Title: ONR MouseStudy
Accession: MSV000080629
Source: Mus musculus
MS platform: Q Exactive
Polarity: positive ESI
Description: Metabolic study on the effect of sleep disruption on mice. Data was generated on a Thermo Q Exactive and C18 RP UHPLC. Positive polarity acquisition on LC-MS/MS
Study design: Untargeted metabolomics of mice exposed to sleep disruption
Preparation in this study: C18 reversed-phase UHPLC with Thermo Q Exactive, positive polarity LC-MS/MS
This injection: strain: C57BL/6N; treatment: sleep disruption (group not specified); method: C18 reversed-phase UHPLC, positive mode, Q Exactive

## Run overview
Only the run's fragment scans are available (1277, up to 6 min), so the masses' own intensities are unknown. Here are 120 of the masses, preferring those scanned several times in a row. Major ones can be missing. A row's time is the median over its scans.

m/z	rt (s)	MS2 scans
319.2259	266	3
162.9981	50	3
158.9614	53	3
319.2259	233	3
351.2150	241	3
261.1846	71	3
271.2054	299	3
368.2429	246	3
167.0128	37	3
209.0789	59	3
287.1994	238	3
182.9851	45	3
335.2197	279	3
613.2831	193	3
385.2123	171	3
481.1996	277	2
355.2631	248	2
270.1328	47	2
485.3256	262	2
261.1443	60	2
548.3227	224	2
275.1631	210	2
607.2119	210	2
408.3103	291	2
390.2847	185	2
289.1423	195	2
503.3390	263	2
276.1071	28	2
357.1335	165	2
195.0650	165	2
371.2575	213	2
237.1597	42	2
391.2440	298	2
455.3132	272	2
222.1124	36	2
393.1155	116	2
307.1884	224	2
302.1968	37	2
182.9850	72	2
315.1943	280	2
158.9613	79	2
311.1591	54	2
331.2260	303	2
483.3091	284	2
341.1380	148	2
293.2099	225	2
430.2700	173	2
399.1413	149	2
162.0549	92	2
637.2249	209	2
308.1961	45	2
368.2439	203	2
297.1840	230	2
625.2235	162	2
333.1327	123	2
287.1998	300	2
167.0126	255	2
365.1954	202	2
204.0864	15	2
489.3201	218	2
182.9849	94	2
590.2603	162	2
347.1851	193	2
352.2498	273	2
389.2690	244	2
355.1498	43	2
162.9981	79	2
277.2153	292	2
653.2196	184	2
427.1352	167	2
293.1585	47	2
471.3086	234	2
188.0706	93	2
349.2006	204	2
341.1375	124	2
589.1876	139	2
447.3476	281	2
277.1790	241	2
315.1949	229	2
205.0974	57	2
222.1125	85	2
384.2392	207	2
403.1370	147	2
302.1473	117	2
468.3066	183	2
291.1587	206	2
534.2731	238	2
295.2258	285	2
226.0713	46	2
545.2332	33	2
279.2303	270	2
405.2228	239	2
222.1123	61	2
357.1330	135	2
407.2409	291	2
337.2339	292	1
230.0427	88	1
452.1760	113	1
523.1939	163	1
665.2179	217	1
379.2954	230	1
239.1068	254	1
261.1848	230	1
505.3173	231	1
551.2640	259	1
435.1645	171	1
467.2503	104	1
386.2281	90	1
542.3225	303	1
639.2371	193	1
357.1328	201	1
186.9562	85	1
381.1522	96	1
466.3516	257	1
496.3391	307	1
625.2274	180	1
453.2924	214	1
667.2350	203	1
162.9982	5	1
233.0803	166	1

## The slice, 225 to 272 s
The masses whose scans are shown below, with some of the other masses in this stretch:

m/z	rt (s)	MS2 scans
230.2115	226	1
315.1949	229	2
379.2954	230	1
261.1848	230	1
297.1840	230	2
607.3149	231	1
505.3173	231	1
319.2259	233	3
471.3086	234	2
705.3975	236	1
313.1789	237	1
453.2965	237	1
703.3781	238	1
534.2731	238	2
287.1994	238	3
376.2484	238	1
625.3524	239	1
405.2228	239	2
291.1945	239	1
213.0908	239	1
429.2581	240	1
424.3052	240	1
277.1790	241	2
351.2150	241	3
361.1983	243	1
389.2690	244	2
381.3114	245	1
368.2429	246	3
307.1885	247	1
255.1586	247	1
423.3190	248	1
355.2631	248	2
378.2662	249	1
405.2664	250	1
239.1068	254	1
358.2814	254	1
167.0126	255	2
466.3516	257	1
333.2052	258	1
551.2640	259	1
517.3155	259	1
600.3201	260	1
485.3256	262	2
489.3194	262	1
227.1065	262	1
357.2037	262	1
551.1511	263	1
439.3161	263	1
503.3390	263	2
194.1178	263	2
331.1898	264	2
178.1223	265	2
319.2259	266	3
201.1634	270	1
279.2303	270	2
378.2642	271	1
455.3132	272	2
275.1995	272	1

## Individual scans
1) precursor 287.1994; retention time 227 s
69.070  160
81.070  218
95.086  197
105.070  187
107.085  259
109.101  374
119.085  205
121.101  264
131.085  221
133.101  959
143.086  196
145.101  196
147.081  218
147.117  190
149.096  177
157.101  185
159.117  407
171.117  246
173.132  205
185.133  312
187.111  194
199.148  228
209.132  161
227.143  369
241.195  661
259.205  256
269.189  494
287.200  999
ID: Ion formula C19H27O2+; adduct and structure open. Confidence 1.00.
Fragment ions:
69.070 C5H9+
81.070 C6H9+
95.086 C7H11+ (C12H16O2 lost)
105.070 C8H9+ (C11H18O2 lost)
107.085 C8H11+ (C11H16O2 lost)
109.101 C8H13+ (C11H14O2 lost)
119.085 C9H11+ (C10H16O2 lost)
121.101 C9H13+ (C10H14O2 lost)
131.085 C10H11+ (C9H16O2 lost)
133.101 C10H13+ (C9H14O2 lost)
143.086 C11H11+ (C8H16O2 lost)
145.101 C11H13+ (C8H14O2 lost)
147.081 C10H11O+ (C9H16O lost)
147.117 C11H15+ (C8H12O2 lost)
149.096 C10H13O+ (C9H14O lost)
157.101 C12H13+ (C7H14O2 lost)
159.117 C12H15+ (C7H12O2 lost)
171.117 C13H15+ (C6H12O2 lost)
173.132 C13H17+ (C6H10O2 lost)
185.133 C14H17+ (C5H10O2 lost)
187.111 C13H15O+ (C6H12O lost)
199.148 C15H19+ (C4H8O2 lost)
209.132 C16H17+
227.143 C16H19O+ (C3H8O lost)
241.195 C18H25+ (CH2O2 lost)
259.205 C18H27O+ (CO lost)
269.189 C19H25O+ (H2O lost)
287.200 C19H27O2+ precursor

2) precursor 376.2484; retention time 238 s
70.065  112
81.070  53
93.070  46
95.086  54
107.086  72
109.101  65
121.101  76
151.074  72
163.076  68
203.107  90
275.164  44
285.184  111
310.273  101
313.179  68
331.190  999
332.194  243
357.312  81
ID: Best ion formula, uncertain: C22H34NO4+. Confidence 0.69.
Fragment ions:
70.065 C4H8N+
81.070 C6H9+
93.070 C7H9+
95.086 C7H11+
107.086 C8H11+
109.101 C8H13+
121.101 C9H13+
163.076 C10H11O2+
203.107 C13H15O2+ (C9H19NO2 lost)
275.164 C17H23O3+ (C5H11NO lost)
285.184 C19H25O2+ (C3H9NO2 lost)
313.179 C20H25O3+
331.190 C20H27O4+ (C2H7N lost)

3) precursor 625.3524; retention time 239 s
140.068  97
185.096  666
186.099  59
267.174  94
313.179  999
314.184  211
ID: Ion formula C40H49O6+; adduct and structure open. Confidence 0.97.
Fragment ions:
185.096 C13H13O+
267.174 C19H23O+
313.179 C20H25O3+

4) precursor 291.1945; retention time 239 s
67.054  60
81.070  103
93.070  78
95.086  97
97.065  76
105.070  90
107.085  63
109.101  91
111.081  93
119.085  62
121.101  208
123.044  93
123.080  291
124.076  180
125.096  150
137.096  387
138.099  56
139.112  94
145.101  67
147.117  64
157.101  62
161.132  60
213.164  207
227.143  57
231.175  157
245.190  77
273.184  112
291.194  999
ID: Ion formula C18H27O3+; adduct and structure open. This scan alone may not settle the call. Confidence 0.98.
Fragment ions:
67.054 C5H7+
81.070 C6H9+
93.070 C7H9+ (C11H18O3 lost)
95.086 C7H11+ (C11H16O3 lost)
97.065 C6H9O+ (C12H18O2 lost)
105.070 C8H9+ (C10H18O3 lost)
107.085 C8H11+ (C10H16O3 lost)
109.101 C8H13+ (C10H14O3 lost)
111.081 C7H11O+ (C11H16O2 lost)
119.085 C9H11+ (C9H16O3 lost)
121.101 C9H13+ (C9H14O3 lost)
123.044 C7H7O2+ (C11H20O lost)
123.080 C8H11O+ (C10H16O2 lost)
125.096 C8H13O+ (C10H14O2 lost)
137.096 C9H13O+ (C9H14O2 lost)
139.112 C9H15O+ (C9H12O2 lost)
145.101 C11H13+ (C7H14O3 lost)
147.117 C11H15+ (C7H12O3 lost)
157.101 C12H13+ (C6H14O3 lost)
161.132 C12H17+ (C6H10O3 lost)
213.164 C16H21+ (C2H6O3 lost)
227.143 C16H19O+
231.175 C16H23O+ (C2H4O2 lost)
245.190 C17H25O+ (CH2O2 lost)
273.184 C18H25O2+ (H2O lost)
291.194 C18H27O3+ precursor

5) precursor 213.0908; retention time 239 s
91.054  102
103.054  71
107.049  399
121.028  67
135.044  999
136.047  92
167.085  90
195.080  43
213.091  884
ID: Ion formula C14H13O2+; adduct and structure open. Confidence 1.00. Class: Stilbenes.
Fragment ions:
91.054 C7H7+ (C7H6O2 lost)
103.054 C8H7+ (C6H6O2 lost)
107.049 C7H7O+ (C7H6O lost)
121.028 C7H5O2+ (C7H8 lost)
135.044 C8H7O2+ (C6H6 lost)
167.085 C13H11+ (CH2O2 lost)
195.080 C14H11O+ (H2O lost)
213.091 C14H13O2+ precursor

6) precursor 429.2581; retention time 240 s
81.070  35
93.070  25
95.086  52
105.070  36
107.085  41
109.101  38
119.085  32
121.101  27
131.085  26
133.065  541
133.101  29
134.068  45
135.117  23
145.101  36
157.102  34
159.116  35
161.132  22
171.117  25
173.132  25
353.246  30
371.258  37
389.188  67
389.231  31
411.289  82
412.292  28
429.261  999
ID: C24H38NaO5+; most likely C24H38O5 as [M+Na]+. No structure assigned. Confidence 0.94. Class: Steroids and steroid derivatives.
Fragment ions:
81.070 C6H9+
93.070 C7H9+
95.086 C7H11+
105.070 C8H9+
107.085 C8H11+
109.101 C8H13+
119.085 C9H11+
121.101 C9H13+
131.085 C10H11+
133.065 C9H9O+
133.101 C10H13+
135.117 C10H15+
145.101 C11H13+
157.102 C12H13+
159.116 C12H15+
161.132 C12H17+
171.117 C13H15+
173.132 C13H17+
429.261 C24H38NaO5+ precursor
Ranked candidates for C24H38O5 [M+Na]+:
3-Dehydrocholic acid, CC(CCC(=O)O)C1CCC2C3C(O)CC4CC(=O)CCC4(C)C3CC(O)C12C, p=26%
3alpha,6beta,7beta-Trihydroxy-5beta-chol-22-en-24-oic Acid, CC(C=CC(=O)O)C1CCC2C3C(O)C(O)C4CC(O)CCC4(C)C3CCC12C, p=6%
CC1CCC(=O)OC2CC3C4C(O)CC5CC(O)CCC5(C)C4CC(O)C3(C)C12, p=3%
other, p=65%

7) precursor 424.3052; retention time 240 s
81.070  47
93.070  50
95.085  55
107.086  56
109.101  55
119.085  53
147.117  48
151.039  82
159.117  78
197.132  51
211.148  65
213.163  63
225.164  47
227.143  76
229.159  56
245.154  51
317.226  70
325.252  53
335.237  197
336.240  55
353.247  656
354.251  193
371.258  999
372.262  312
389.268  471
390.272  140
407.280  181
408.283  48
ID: Comes out with scan 6, and together they fit one molecule, C24H38O5, as [M+Na]+ there and [M+NH4]+ here. Likely 3-alpha-7-beta-12-keto, CC(CCC(=O)O)C1CCC2C3C(O)CC4CC(O)CCC4(C)C3CC(=O)C12C or a close isomer (C24H38O5, [M+NH4]+). Confidence 0.84. Class: Steroids and steroid derivatives.
Fragment ions:
81.070 C6H9+
93.070 C7H9+
95.085 C7H11+
107.086 C8H11+
109.101 C8H13+
119.085 C9H11+
147.117 C11H15+
151.039 C8H7O3+
159.117 C12H15+
197.132 C15H17+
211.148 C16H19+
213.163 C16H21+
225.164 C17H21+
227.143 C16H19O+
229.159 C16H21O+
325.252 C23H33O+
335.237 C24H31O+
353.247 C24H33O2+
371.258 C24H35O3+ (2 H2O + NH3 lost)
389.268 C24H37O4+ (H2O + NH3 lost)
407.280 C24H39O5+ (NH3 lost)
Ranked candidates for C24H38O5 [M+NH4]+:
3-alpha-7-beta-12-keto, CC(CCC(=O)O)C1CCC2C3C(O)CC4CC(O)CCC4(C)C3CC(=O)C12C, p=46%
CC(CCC(=O)O)C1CCC2C3C(=O)C(O)C4CC(O)CCC4(C)C3CCC12C, p=5%
3alpha,12beta-Dihydroxy-11-oxo-5beta-cholan-24-oic Acid, CC(CCC(=O)O)C1CCC2C3CCC4CC(O)CCC4(C)C3C(=O)C(O)C12C, p=4%
CC(CCC(=O)O)C1CCC2C3OC(=O)CC4CC(O)CCC4(C)C3CCC12C, p=3%
CC(CCC(=O)O)C1CC(=O)C2C3CCC4CC(O)CCC4(C)C3CC(O)C12C, p=3%
other, p=39%

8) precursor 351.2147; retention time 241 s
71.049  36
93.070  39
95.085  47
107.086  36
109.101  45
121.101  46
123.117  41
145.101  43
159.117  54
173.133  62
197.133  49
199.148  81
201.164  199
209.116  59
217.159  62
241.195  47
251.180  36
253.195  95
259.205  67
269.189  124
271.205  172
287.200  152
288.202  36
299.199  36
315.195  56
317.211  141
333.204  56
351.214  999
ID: C20H31O5+; most likely C20H30O5 as [M+H]+. No structure assigned. Confidence 0.86.
Fragment ions:
71.049 C4H7O+
93.070 C7H9+
95.085 C7H11+
107.086 C8H11+
109.101 C8H13+
121.101 C9H13+
123.117 C9H15+
145.101 C11H13+
159.117 C12H15+ (C8H16O5 lost)
173.133 C13H17+ (C7H14O5 lost)
199.148 C15H19+ (C5H12O5 lost)
201.164 C15H21+ (C5H10O5 lost)
209.116 C12H17O3+ (C8H14O2 lost)
217.159 C15H21O+ (C5H10O4 lost)
241.195 C18H25+ (C2H6O5 lost)
251.180 C19H23+
253.195 C19H25+
259.205 C18H27O+ (C2H4O4 lost)
269.189 C19H25O+
271.205 C19H27O+ (CH4O4 lost)
287.200 C19H27O2+ (CH2O2 + H2O lost)
315.195 C20H27O3+ (2 H2O lost)
333.204 C20H29O4+ (H2O lost)
351.214 C20H31O5+ precursor

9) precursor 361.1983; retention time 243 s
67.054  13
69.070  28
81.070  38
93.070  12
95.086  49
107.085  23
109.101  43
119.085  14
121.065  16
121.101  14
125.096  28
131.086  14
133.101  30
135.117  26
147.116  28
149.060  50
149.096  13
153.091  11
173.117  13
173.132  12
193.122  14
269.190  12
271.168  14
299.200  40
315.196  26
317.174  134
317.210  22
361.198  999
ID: Best ion formula, uncertain: C19H30NaO5+. This ion alone may not settle the call. Confidence 0.72.
Fragment ions:
67.054 C5H7+
69.070 C5H9+
81.070 C6H9+
93.070 C7H9+
95.086 C7H11+
107.085 C8H11+
109.101 C8H13+
119.085 C9H11+
121.065 C8H9O+
121.101 C9H13+
125.096 C8H13O+
131.086 C10H11+
133.101 C10H13+
135.117 C10H15+
147.116 C11H15+
149.060 C9H9O2+
149.096 C10H13O+
153.091 C9H13O2+
173.117 C9H17O3+ (C10H13NaO2 lost)
173.132 C13H17+ (C6H13NaO5 lost)
193.122 C12H17O2+ (C7H13NaO3 lost)
269.190 C19H25O+
299.200 C18H28NaO2+ (CH2O3 lost)
317.210 C18H30NaO3+ (CO2 lost)
361.198 C19H30NaO5+ precursor

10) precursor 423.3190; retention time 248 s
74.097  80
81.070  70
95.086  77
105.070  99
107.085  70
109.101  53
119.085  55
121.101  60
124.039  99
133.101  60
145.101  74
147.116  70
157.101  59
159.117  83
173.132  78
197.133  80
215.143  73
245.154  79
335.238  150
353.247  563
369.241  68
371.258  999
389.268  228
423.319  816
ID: Ion formula C22H44N2NaO4+; adduct and structure open. This ion alone may not settle the call. Some main peaks are unassigned, so the spectrum may be mixed.

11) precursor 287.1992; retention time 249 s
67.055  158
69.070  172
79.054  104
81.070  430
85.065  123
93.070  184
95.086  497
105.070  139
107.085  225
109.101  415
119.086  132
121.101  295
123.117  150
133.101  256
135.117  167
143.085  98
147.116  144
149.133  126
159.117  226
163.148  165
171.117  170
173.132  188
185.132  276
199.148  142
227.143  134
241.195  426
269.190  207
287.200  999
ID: Ion formula C19H27O2+; adduct and structure open. Confidence 1.00.
Fragment ions:
67.055 C5H7+
69.070 C5H9+
79.054 C6H7+
81.070 C6H9+
85.065 C5H9O+
93.070 C7H9+ (C12H18O2 lost)
95.086 C7H11+ (C12H16O2 lost)
105.070 C8H9+ (C11H18O2 lost)
107.085 C8H11+ (C11H16O2 lost)
109.101 C8H13+ (C11H14O2 lost)
119.086 C9H11+ (C10H16O2 lost)
121.101 C9H13+ (C10H14O2 lost)
123.117 C9H15+ (C10H12O2 lost)
133.101 C10H13+ (C9H14O2 lost)
135.117 C10H15+ (C9H12O2 lost)
143.085 C11H11+ (C8H16O2 lost)
147.116 C11H15+ (C8H12O2 lost)
149.133 C11H17+ (C8H10O2 lost)
159.117 C12H15+ (C7H12O2 lost)
163.148 C12H19+ (C7H8O2 lost)
171.117 C13H15+ (C6H12O2 lost)
173.132 C13H17+ (C6H10O2 lost)
185.132 C14H17+ (C5H10O2 lost)
199.148 C15H19+ (C4H8O2 lost)
227.143 C16H19O+ (C3H8O lost)
241.195 C18H25+ (CH2O2 lost)
269.190 C19H25O+ (H2O lost)
287.200 C19H27O2+ precursor

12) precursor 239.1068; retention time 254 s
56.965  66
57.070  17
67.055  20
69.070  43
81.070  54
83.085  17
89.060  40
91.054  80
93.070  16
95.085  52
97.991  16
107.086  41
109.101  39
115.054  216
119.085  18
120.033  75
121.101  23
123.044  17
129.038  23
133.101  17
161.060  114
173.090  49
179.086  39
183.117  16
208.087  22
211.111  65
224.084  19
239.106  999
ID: Best ion formula, uncertain: C16H15O2+. Confidence 0.77.
Fragment ions:
57.070 C4H9+ (C12H6O2 lost)
67.055 C5H7+ (C11H8O2 lost)
69.070 C5H9+ (C11H6O2 lost)
81.070 C6H9+ (C10H6O2 lost)
91.054 C7H7+ (C9H8O2 lost)
93.070 C7H9+ (C9H6O2 lost)
107.086 C8H11+ (C8H4O2 lost)
115.054 C9H7+ (C7H8O2 lost)
119.085 C9H11+ (C7H4O2 lost)
123.044 C7H7O2+ (C9H8 lost)
161.060 C10H9O2+ (C6H6 lost)
179.086 C14H11+ (C2H4O2 lost)
183.117 C14H15+ (C2O2 lost)
208.087 C15H12O+•
211.111 C15H15O+ (CO lost)
239.106 C16H15O2+ precursor

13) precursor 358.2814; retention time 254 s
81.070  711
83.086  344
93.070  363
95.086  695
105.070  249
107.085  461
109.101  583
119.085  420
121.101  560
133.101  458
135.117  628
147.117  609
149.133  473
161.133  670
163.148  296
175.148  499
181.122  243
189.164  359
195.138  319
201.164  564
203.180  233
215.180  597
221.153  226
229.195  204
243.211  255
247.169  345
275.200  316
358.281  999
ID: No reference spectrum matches. Formula: undetermined. Fragments with one fitting formula: 163.148 C12H19+, 161.133 C12H17+, 149.133 C11H17+, 147.117 C11H15+, 135.117 C10H15+, 133.101 C10H13+, 121.101 C9H13+, 119.085 C9H11+, 109.101 C8H13+, 107.085 C8H11+, 105.070 C8H9+, 95.086 C7H11+, 93.070 C7H9+, 83.086 C6H11+, 81.070 C6H9+.

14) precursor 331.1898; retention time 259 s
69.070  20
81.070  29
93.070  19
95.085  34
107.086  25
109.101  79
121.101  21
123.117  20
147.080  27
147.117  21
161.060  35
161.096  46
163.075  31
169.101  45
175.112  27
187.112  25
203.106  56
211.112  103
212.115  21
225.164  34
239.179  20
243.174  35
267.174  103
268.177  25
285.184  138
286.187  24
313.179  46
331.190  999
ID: Ion formula C20H27O4+; adduct and structure open. Confidence 1.00.
Fragment ions:
69.070 C5H9+
81.070 C6H9+
93.070 C7H9+
95.085 C7H11+
107.086 C8H11+
109.101 C8H13+
121.101 C9H13+
123.117 C9H15+
147.080 C10H11O+ (C10H16O3 lost)
147.117 C11H15+ (C9H12O4 lost)
161.060 C10H9O2+ (C10H18O2 lost)
161.096 C11H13O+ (C9H14O3 lost)
163.075 C10H11O2+ (C10H16O2 lost)
169.101 C13H13+ (C7H14O4 lost)
175.112 C12H15O+ (C8H12O3 lost)
187.112 C13H15O+ (C7H12O3 lost)
203.106 C13H15O2+ (C7H12O2 lost)
211.112 C15H15O+ (C5H12O3 lost)
225.164 C17H21+ (C3H6O4 lost)
239.179 C18H23+ (C2H4O4 lost)
243.174 C17H23O+ (C3H4O3 lost)
267.174 C19H23O+ (CH2O2 + H2O lost)
285.184 C19H25O2+ (CH2O2 lost)
313.179 C20H25O3+ (H2O lost)
331.190 C20H27O4+ precursor

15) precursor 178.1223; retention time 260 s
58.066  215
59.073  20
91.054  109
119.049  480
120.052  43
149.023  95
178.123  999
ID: Ion formula C11H16NO+; adduct and structure open. Confidence 1.00.
Fragment ions:
58.066 C3H8N+ (C8H8O lost)
91.054 C7H7+ (C4H9NO lost)
119.049 C8H7O+ (C3H9N lost)
178.123 C11H16NO+ precursor
Ranked candidates for C11H16NO [M]+:
(3-formylphenyl)methyl-trimethylazanium, C[N+](C)(C)Cc1cccc(C=O)c1, p=34%
(2-formylphenyl)methyl-trimethylazanium, C[N+](C)(C)Cc1ccccc1C=O, p=27%
trimethyl(phenacyl)azanium, C[N+](C)(C)CC(=O)c1ccccc1, p=16%
(4-formylphenyl)methyl-trimethylazanium, C[N+](C)(C)Cc1ccc(C=O)cc1, p=4%
other, p=19%

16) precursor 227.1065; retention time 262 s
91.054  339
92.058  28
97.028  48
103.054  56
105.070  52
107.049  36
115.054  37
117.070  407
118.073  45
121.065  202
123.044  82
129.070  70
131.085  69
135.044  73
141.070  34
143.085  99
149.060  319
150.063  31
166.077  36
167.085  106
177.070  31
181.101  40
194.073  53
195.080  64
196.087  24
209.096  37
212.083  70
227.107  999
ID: [M+H]+ of C15H14O2; best candidate, uncertain: Pinosylvin methyl ether, COc1cc(O)cc(C=Cc2ccccc2)c1. Confidence 0.65.
Fragment ions:
91.054 C7H7+ (C8H8O2 lost)
97.028 C5H5O2+ (C10H10 lost)
103.054 C8H7+ (C7H8O2 lost)
105.070 C8H9+ (C7H6O2 lost)
107.049 C7H7O+ (C8H8O lost)
115.054 C9H7+ (C6H8O2 lost)
117.070 C9H9+ (C6H6O2 lost)
121.065 C8H9O+ (C7H6O lost)
123.044 C7H7O2+ (C8H8 lost)
129.070 C10H9+ (C5H6O2 lost)
131.085 C10H11+ (C5H4O2 lost)
135.044 C8H7O2+ (C7H8 lost)
141.070 C11H9+ (C4H6O2 lost)
143.085 C11H11+ (C4H4O2 lost)
149.060 C9H9O2+ (C6H6 lost)
167.085 C13H11+ (C2H4O2 lost)
177.070 C14H9+
181.101 C14H13+ (CH2O2 lost)
194.073 C14H10O+•
195.080 C14H11O+ (CH4O lost)
209.096 C15H13O+ (H2O lost)
212.083 C14H12O2+•
227.107 C15H15O2+ precursor
Ranked candidates for C15H14O2 [M+H]+:
Pinosylvin methyl ether, COc1cc(O)cc(C=Cc2ccccc2)c1, p=65%
C=C1C(OC)=CC(=O)C1C=Cc1ccccc1, p=4%
5-methoxy-2-[(E)-2-phenylethenyl]phenol, COc1ccc(C=Cc2ccccc2)c(O)c1, p=3%
other, p=28%

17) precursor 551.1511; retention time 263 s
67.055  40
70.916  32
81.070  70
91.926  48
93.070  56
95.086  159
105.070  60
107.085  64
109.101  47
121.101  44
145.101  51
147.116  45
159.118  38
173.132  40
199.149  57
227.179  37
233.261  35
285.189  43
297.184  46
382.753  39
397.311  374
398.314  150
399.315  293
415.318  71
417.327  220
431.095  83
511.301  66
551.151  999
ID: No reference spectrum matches. Formula: undetermined. Fragments with one fitting formula: 173.132 C13H17+, 159.118 C12H15+, 147.116 C11H15+, 145.101 C11H13+, 121.101 C9H13+, 109.101 C8H13+, 107.085 C8H11+, 105.070 C8H9+, 95.086 C7H11+, 93.070 C7H9+, 81.070 C6H9+, 67.055 C5H7+.

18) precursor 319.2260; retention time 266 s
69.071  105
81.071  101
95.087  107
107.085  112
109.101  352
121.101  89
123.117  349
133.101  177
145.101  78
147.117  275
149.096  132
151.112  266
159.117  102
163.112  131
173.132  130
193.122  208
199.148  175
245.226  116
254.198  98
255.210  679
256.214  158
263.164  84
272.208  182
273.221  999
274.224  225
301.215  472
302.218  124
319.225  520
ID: Level 3: related to the [M+H-H2O]+ ion of 7-hydroxy-1,4a-dimethyl-9-oxo-7-propan-2-yl-2,3,4,4b,5,6,10,10a-octahydrophenanthrene-1-carboxylic acid, CC(C)C1(O)C=C2C(=O)CC3C(C)(C(=O)O)CCCC3(C)C2CC1, with +H2 (+2.0157 Da). Ion formula C20H31O3+. Treat the relationship as a lead only.
Fragment ions:
95.087 C7H11+
107.085 C8H11+
109.101 C8H13+
121.101 C9H13+ (C11H18O3 lost)
123.117 C9H15+ (C11H16O3 lost)
133.101 C10H13+ (C10H18O3 lost)
145.101 C11H13+ (C9H18O3 lost)
147.117 C11H15+ (C9H16O3 lost)
149.096 C10H13O+ (C10H18O2 lost)
151.112 C10H15O+ (C10H16O2 lost)
159.117 C12H15+ (C8H16O3 lost)
163.112 C11H15O+ (C9H16O2 lost)
173.132 C13H17+ (C7H14O3 lost)
199.148 C15H19+ (C5H12O3 lost)
245.226 C18H29+ (C2H2O3 lost)
255.210 C19H27+ (CH2O2 + H2O lost)
263.164 C16H23O3+ (C4H8 lost)
273.221 C19H29O+ (CH2O2 lost)
301.215 C20H29O2+ (H2O lost)
319.225 C20H31O3+ precursor

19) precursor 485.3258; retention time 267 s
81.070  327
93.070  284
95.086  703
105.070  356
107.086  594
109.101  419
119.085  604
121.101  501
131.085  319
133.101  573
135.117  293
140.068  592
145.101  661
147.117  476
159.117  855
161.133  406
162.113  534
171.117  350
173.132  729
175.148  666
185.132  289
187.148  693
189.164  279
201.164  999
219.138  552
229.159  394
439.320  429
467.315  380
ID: Level 3: related to the [M+H-H2O]+ ion of Asiatic Acid, CC1CCC2(C(=O)O)CCC3(C)C(=CCC4C5(C)CC(O)C(O)C(C)(CO)C5CCC43C)C2C1C, with +O -H2 (+13.9793 Da). That gives C30H45O5+. Likely change: CH2 oxidized to a carbonyl. The link is tentative.
Fragment ions:
81.070 C6H9+
93.070 C7H9+
95.086 C7H11+
105.070 C8H9+
107.086 C8H11+
109.101 C8H13+
119.085 C9H11+
121.101 C9H13+
131.085 C10H11+
133.101 C10H13+
135.117 C10H15+
145.101 C11H13+
147.117 C11H15+
159.117 C12H15+
161.133 C12H17+
171.117 C13H15+
173.132 C13H17+
175.148 C13H19+
187.148 C14H19+
189.164 C14H21+
201.164 C15H21+
219.138 C14H19O2+
229.159 C16H21O+
439.320 C29H43O3+ (CH2O2 lost)
467.315 C30H43O4+ (H2O lost)

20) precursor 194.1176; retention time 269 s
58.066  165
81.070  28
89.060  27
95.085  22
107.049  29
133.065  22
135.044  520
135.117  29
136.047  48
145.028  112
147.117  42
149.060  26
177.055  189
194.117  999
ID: Best ion formula, uncertain: C11H16NO2+. Confidence 0.79.
Fragment ions:
58.066 C3H8N+ (C8H8O2 lost)
81.070 C6H9+ (C5H7NO2 lost)
95.085 C7H11+ (C4H5NO2 lost)
107.049 C7H7O+ (C4H9NO lost)
133.065 C9H9O+ (C2H7NO lost)
135.044 C8H7O2+ (C3H9N lost)
135.117 C10H15+ (CHNO2 lost)
149.060 C9H9O2+ (C2H7N lost)
194.117 C11H16NO2+ precursor
Ranked candidates for C11H16NO2 [M]+:
(4-carboxyphenyl)methyl-trimethylazanium, C[N+](C)(C)Cc1ccc(C(=O)O)cc1, p=16%
other, p=84%

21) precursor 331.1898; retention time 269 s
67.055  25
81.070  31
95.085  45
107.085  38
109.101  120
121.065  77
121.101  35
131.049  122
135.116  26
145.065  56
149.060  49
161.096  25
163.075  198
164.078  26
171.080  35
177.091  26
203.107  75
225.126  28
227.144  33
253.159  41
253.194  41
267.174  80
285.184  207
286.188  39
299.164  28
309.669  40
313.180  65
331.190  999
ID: C20H27O4+; most likely C20H26O4 as [M+H]+. No structure assigned. Confidence 0.91.
Fragment ions:
67.055 C5H7+
81.070 C6H9+
95.085 C7H11+
107.085 C8H11+
109.101 C8H13+
121.065 C8H9O+
121.101 C9H13+
131.049 C9H7O+
135.116 C10H15+ (C10H12O4 lost)
145.065 C10H9O+ (C10H18O3 lost)
149.060 C9H9O2+ (C11H18O2 lost)
161.096 C11H13O+ (C9H14O3 lost)
163.075 C10H11O2+ (C10H16O2 lost)
171.080 C12H11O+ (C8H16O3 lost)
177.091 C11H13O2+ (C9H14O2 lost)
203.107 C13H15O2+ (C7H12O2 lost)
225.126 C16H17O+ (C4H10O3 lost)
227.144 C16H19O+ (C4H8O3 lost)
253.159 C18H21O+ (C2H6O3 lost)
253.194 C19H25+ (CH2O4 lost)
267.174 C19H23O+ (CH2O2 + H2O lost)
285.184 C19H25O2+ (CH2O2 lost)
299.164 C19H23O3+ (CH4O lost)
313.180 C20H25O3+ (H2O lost)
331.190 C20H27O4+ precursor
Ranked candidates for C20H26O4 [M+H]+:
CC1(C(=O)O)CCCC2(C)C1CCC1(C)c3cocc3C(=O)CC12, p=36%
15-Hydroxy-7-oxodehydroabietic acid, CC(C)(O)c1ccc2c(c1)C(=O)CC1C(C)(C(=O)O)CCCC21C, p=16%
CC1C2=CC(=O)OC2=CC2C1CCC1C(C)(C(=O)O)CCCC21C, p=7%
other, p=41%

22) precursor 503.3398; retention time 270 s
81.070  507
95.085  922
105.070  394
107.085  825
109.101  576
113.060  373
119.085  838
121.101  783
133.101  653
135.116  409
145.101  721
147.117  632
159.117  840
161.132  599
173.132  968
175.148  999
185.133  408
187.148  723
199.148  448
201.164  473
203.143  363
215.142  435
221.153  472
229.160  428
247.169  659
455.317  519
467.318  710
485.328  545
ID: Tentative: ilexgeninA (C30H46O6, [M+H]+), CC1CCC2(C(=O)O)CCC3(C)C(=CCC4C5(C)CCC(O)C(C)(C(=O)O)C5CCC43C)C2C1(C)O, or a close isomer.
Fragment ions:
81.070 C6H9+
95.085 C7H11+
105.070 C8H9+
107.085 C8H11+
109.101 C8H13+
119.085 C9H11+
121.101 C9H13+
133.101 C10H13+
135.116 C10H15+
145.101 C11H13+
147.117 C11H15+
159.117 C12H15+
161.132 C12H17+
173.132 C13H17+
175.148 C13H19+
185.133 C14H17+
187.148 C14H19+
199.148 C15H19+
201.164 C15H21+
221.153 C14H21O2+
247.169 C16H23O2+
467.318 C30H43O4+ (2 H2O lost)
485.328 C30H45O5+ (H2O lost)

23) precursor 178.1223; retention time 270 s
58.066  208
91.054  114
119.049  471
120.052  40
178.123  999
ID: Ion formula C11H16NO+; adduct and structure open. Confidence 1.00.
Fragment ions:
58.066 C3H8N+ (C8H8O lost)
91.054 C7H7+ (C4H9NO lost)
119.049 C8H7O+ (C3H9N lost)
178.123 C11H16NO+ precursor
Ranked candidates for C11H16NO [M]+:
(3-formylphenyl)methyl-trimethylazanium, C[N+](C)(C)Cc1cccc(C=O)c1, p=34%
(2-formylphenyl)methyl-trimethylazanium, C[N+](C)(C)Cc1ccccc1C=O, p=27%
trimethyl(phenacyl)azanium, C[N+](C)(C)CC(=O)c1ccccc1, p=16%
(4-formylphenyl)methyl-trimethylazanium, C[N+](C)(C)Cc1ccc(C=O)cc1, p=4%
other, p=19%

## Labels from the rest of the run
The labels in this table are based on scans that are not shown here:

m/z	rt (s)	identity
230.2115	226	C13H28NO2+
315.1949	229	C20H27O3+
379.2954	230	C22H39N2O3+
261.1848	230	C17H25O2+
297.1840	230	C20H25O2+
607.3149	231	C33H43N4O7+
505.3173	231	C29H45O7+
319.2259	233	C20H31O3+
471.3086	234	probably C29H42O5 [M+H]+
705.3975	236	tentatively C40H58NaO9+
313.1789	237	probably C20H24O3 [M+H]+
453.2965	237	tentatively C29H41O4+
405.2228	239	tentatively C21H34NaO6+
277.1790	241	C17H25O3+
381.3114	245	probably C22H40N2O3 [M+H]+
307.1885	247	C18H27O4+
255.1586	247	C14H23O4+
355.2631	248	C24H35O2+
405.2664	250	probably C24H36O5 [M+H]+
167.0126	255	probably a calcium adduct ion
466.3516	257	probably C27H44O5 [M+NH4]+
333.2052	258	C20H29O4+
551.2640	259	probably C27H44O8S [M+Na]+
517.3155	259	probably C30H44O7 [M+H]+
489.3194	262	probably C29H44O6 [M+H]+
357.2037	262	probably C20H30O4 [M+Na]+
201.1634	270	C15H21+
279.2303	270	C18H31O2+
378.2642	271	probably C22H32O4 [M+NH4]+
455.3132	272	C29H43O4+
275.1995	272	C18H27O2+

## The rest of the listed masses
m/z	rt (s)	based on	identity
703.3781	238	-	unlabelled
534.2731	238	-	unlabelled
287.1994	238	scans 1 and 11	C19H27O2+
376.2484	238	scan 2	tentatively C22H34NO4+
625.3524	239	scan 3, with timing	probably [2M+H]+ of the molecule that gives 313.1789 (C20H24O3)
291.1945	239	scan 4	probably C18H27O3+
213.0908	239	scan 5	C14H13O2+
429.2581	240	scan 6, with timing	probably [M+Na]+ of the molecule that gives 424.3052 (likely 3-alpha-7-beta-12-keto or an isomer)
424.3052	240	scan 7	likely 3-alpha-7-beta-12-keto or an isomer, C24H38O5 [M+NH4]+
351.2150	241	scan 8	probably C20H30O5 [M+H]+
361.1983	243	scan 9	tentatively C19H30NaO5+
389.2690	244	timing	probably [M+H-H2O]+ of the molecule that gives 424.3052 (likely 3-alpha-7-beta-12-keto or an isomer)
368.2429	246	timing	probably [M+NH4]+ of the molecule that gives 351.2150 (C20H30O5)
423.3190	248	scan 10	probably C22H44N2NaO4+ (the spectrum may be mixed)
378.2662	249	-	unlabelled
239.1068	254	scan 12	tentatively C16H15O2+
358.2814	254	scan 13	unlabelled
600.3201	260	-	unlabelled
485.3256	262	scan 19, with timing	probably [M+H-H2O]+ of the molecule that gives 503.3390 (tentatively ilexgeninA or an isomer)
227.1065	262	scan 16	tentatively Pinosylvin methyl ether, C15H14O2 [M+H]+
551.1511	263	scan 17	unlabelled
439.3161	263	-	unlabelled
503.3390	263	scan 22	tentatively ilexgeninA or an isomer, C30H46O6 [M+H]+
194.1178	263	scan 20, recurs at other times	tentatively C11H16NO2+ (perhaps background, or a peak's tail)
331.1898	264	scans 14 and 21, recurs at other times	probably C20H26O4 [M+H]+ (perhaps background, or a peak's tail)
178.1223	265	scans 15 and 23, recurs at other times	C11H16NO+ (perhaps background, or a peak's tail)
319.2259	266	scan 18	C20H31O3+

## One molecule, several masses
- At 237 s, 2 masses probably come from one molecule, C20H24O3: 313.1789 [M+H]+ and 625.3524 [2M+H]+.
- At 240 s, 3 masses probably come from one molecule, likely 3-alpha-7-beta-12-keto or an isomer (C24H38O5): 424.3052 [M+NH4]+, 429.2581 [M+Na]+ and 389.2690 [M+H-H2O]+.
- At 241 s, 2 masses probably come from one molecule, C20H30O5: 351.2150 [M+H]+ and 368.2429 [M+NH4]+.
- At 263 s, 2 masses probably come from one molecule, tentatively ilexgeninA or an isomer (C30H46O6): 503.3390 [M+H]+ and 485.3256 [M+H-H2O]+.